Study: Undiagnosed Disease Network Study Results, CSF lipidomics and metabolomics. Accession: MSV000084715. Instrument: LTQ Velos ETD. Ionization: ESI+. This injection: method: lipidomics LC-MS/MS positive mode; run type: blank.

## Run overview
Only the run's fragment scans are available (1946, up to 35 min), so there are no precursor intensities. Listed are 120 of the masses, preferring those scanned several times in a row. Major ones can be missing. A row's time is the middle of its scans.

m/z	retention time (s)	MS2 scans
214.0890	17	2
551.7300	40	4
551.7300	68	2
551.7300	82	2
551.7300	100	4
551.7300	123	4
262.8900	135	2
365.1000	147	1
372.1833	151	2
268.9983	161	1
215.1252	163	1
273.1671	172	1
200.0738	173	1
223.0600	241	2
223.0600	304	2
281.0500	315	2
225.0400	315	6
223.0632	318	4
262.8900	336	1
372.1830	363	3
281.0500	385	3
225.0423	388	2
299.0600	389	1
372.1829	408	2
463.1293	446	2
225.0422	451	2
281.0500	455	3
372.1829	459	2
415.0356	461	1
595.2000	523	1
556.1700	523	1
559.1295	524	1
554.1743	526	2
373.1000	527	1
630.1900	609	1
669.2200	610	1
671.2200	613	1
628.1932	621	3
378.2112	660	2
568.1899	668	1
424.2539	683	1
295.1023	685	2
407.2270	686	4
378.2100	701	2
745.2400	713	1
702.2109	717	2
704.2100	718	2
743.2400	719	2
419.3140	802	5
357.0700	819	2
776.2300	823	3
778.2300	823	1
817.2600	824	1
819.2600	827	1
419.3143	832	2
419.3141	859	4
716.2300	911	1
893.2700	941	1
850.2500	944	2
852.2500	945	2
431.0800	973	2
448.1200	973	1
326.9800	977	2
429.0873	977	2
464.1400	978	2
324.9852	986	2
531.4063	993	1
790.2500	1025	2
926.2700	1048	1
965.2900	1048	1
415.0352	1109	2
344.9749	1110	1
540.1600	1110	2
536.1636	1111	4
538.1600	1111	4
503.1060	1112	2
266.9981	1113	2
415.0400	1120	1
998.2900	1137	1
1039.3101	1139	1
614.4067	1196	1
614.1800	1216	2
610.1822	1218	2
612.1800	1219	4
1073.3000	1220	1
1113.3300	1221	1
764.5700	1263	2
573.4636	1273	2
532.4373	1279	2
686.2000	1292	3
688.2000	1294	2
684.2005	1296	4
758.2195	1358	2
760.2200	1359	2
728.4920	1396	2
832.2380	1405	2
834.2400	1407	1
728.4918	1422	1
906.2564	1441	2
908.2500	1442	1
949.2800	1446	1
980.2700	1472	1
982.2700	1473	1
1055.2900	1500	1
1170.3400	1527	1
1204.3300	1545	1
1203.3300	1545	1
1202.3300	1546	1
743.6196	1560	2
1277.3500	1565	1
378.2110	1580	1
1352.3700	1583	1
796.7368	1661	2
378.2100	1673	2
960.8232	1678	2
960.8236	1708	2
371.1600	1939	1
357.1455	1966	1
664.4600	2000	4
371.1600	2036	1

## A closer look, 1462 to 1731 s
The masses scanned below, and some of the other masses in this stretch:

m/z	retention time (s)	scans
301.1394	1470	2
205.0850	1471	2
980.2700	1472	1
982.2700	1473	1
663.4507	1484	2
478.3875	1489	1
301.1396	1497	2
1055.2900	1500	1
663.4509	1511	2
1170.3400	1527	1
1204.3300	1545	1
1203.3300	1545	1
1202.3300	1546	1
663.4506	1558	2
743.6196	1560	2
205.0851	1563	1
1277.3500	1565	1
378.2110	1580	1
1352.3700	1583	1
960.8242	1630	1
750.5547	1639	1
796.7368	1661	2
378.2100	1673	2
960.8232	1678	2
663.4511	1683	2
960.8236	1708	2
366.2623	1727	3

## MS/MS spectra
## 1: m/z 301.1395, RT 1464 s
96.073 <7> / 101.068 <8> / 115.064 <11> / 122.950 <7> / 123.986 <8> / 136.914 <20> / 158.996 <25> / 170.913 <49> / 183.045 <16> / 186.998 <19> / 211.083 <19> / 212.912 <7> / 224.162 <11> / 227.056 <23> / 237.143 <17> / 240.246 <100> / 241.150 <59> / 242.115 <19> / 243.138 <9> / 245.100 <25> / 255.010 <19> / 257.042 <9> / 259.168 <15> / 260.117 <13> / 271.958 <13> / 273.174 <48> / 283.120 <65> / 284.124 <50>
Ion formula C16H22NaO4+; adduct and structure open. Another ion of the same compound would help confirm this.

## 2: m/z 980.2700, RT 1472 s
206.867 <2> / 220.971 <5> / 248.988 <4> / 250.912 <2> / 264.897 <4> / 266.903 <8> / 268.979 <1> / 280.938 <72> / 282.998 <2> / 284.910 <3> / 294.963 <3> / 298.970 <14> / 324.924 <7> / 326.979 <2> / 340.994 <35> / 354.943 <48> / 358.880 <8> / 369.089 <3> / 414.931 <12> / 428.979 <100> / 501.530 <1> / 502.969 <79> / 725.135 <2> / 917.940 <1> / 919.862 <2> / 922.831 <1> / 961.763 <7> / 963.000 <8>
Reads as siloxane background ion. A better scan would help confirm this.

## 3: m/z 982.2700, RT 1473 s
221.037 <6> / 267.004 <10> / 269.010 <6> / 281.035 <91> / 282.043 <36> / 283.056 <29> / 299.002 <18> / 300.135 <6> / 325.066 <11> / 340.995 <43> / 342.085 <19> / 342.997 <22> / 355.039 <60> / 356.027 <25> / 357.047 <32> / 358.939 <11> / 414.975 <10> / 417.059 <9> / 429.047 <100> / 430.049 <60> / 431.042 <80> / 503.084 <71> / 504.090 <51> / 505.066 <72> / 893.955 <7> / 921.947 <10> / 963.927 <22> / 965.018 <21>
Reads as siloxane background ion. A better scan would help confirm this.

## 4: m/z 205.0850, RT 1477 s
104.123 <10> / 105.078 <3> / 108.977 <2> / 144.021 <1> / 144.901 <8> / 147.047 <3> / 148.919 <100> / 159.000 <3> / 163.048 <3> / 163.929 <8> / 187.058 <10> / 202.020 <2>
Tentative composition C12H13O3+. A better scan would help confirm this. Much of the strong signal is not assigned to this ion.

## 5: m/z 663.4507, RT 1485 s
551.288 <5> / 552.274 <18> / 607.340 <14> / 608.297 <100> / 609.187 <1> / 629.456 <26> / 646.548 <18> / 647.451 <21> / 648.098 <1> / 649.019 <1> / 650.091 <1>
Ion formula C42H64O4P+; adduct and structure open. A better scan would help confirm this. Much of the strong signal is not assigned to this ion.

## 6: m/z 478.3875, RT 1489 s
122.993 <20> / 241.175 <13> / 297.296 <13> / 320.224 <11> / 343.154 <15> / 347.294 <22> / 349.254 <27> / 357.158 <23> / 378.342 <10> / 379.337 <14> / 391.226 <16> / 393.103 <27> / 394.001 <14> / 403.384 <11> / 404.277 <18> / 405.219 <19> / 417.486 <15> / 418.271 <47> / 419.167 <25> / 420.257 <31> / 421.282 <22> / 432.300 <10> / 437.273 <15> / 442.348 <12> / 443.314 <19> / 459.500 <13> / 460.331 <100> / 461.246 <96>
Tentative composition C29H52NO4+. A better scan would help confirm this. Much of the strong signal is not assigned to this ion.

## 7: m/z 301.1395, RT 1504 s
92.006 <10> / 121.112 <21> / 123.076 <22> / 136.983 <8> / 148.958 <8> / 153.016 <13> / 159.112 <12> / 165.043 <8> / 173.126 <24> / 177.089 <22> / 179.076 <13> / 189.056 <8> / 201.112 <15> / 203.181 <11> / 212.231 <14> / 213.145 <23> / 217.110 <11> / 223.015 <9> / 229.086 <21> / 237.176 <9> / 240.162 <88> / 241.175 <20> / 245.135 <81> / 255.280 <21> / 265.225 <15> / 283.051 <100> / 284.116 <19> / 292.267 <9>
Ion formula C16H22NaO4+; adduct and structure open. Another ion of the same compound would help confirm this.

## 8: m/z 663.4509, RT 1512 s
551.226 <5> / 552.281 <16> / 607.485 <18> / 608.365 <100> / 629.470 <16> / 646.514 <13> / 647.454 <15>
Ion formula C42H64O4P+; adduct and structure open. A better scan would help confirm this. Much of the strong signal is not assigned to this ion.

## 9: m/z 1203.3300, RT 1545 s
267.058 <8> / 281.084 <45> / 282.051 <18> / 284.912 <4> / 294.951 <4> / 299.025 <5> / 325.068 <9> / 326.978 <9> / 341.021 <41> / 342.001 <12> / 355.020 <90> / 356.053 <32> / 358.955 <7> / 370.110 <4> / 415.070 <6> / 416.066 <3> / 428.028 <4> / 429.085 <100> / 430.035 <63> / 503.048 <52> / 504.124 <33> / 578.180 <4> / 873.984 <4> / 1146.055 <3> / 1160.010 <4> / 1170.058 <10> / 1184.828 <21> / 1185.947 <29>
Reads as siloxane background ion. A better scan would help confirm this.

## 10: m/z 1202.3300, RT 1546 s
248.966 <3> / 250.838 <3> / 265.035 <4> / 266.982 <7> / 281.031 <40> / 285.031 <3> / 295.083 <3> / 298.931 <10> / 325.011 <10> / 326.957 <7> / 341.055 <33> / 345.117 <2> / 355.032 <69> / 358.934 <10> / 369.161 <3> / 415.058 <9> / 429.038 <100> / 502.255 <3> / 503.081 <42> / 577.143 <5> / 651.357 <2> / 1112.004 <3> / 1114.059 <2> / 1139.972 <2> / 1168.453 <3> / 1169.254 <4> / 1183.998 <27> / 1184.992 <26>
Reads as siloxane background ion. A better scan would help confirm this.

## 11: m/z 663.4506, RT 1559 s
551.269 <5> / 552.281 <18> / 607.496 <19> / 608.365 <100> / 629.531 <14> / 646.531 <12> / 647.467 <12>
Ion formula C42H64O4P+; adduct and structure open. A better scan would help confirm this. Much of the strong signal is not assigned to this ion.

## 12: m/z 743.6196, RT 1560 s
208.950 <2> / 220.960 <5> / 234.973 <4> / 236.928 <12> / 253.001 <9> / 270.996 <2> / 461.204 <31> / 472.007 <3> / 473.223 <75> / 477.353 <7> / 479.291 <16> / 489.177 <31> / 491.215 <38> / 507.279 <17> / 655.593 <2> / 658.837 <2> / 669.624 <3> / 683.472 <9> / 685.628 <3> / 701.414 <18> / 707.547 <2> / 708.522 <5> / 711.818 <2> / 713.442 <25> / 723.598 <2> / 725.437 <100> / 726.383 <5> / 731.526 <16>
Tentative composition C45H84NaO6+. A better scan would help confirm this. Much of the strong signal is not assigned to this ion.

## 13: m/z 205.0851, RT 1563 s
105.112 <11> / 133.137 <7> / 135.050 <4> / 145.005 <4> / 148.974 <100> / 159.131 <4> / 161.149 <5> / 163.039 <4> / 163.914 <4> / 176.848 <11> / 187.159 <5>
Tentative composition C12H13O3+. A better scan would help confirm this. Much of the strong signal is not assigned to this ion.

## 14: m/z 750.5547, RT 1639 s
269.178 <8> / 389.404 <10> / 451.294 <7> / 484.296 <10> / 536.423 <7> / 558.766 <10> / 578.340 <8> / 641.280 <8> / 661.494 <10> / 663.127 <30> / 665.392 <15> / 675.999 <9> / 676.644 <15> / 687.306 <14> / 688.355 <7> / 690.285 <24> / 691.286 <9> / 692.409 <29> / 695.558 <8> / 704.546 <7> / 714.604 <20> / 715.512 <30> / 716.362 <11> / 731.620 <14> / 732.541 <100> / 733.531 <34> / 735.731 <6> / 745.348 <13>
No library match. Tentative formulas, best first: C43H76NO9+ 0.39; C49H72N3O3+ 0.32. Precursor loses NH3 to 733.531, H2O to 732.541.

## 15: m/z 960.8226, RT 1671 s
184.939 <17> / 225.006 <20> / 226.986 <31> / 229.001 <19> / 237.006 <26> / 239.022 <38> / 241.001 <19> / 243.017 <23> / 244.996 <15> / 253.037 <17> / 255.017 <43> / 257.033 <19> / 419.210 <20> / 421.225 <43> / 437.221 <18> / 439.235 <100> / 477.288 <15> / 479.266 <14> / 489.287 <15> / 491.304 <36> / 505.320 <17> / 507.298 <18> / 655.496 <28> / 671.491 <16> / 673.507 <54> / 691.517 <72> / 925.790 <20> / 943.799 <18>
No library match. No formula scored well. Precursor loses NH3 to 943.799, H2O + NH3 to 925.790.

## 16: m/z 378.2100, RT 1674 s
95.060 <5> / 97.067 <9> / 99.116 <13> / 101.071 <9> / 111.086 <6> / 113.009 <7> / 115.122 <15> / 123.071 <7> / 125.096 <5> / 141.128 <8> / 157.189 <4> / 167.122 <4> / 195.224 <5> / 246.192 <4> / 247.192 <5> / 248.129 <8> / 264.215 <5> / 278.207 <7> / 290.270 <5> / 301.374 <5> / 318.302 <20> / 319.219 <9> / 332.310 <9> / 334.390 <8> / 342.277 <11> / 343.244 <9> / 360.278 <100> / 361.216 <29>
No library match. No formula scored well. Low-mass fragments fit 115.122 C6H15N2+, 101.071 C4H9N2O+, 99.116 C7H15+.

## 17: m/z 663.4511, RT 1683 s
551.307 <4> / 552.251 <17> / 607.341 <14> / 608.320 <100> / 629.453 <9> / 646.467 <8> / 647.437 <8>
Ion formula C42H64O4P+; adduct and structure open. A better scan would help confirm this. Much of the strong signal is not assigned to this ion.

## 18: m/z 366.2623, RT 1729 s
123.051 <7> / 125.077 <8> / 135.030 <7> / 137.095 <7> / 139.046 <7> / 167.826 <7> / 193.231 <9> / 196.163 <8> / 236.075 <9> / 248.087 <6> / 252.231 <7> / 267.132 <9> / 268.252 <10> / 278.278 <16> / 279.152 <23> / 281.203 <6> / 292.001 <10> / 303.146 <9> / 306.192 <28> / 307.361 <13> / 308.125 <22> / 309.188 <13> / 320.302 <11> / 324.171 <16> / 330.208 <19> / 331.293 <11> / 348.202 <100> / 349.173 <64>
Tentative composition C21H36NO4+. A better scan would help confirm this. Much of the strong signal is not assigned to this ion.

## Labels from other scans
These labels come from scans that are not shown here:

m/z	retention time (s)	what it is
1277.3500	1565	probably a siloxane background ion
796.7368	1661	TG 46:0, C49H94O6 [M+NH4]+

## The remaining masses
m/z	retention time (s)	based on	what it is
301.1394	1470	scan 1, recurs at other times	probably C16H22NaO4+ (perhaps background, or a peak's tail)
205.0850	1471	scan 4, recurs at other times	tentatively C12H13O3+ (the spectrum may be mixed) (perhaps background, or a peak's tail)
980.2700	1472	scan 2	probably a siloxane background ion
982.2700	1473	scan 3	probably a siloxane background ion
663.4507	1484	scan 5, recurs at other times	probably C42H64O4P+ (the spectrum may be mixed) (perhaps background, or a peak's tail)
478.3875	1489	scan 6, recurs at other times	tentatively C29H52NO4+ (the spectrum may be mixed) (perhaps background, or a peak's tail)
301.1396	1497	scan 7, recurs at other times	probably C16H22NaO4+ (perhaps background, or a peak's tail)
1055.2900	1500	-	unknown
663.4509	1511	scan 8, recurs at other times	probably C42H64O4P+ (the spectrum may be mixed) (perhaps background, or a peak's tail)
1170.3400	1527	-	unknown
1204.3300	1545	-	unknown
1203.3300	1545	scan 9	probably a siloxane background ion
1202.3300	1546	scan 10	probably a siloxane background ion
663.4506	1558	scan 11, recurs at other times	probably C42H64O4P+ (the spectrum may be mixed) (perhaps background, or a peak's tail)
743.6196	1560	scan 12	tentatively C45H84NaO6+ (the spectrum may be mixed)
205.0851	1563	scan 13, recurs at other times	tentatively C12H13O3+ (the spectrum may be mixed) (perhaps background, or a peak's tail)
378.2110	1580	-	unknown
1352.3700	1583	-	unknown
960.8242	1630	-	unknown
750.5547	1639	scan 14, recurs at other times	unknown (perhaps background, or a peak's tail)
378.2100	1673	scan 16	unknown
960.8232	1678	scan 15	unknown
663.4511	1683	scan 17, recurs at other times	probably C42H64O4P+ (the spectrum may be mixed) (perhaps background, or a peak's tail)
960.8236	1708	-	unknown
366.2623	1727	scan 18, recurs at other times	tentatively C21H36NO4+ (the spectrum may be mixed) (perhaps background, or a peak's tail)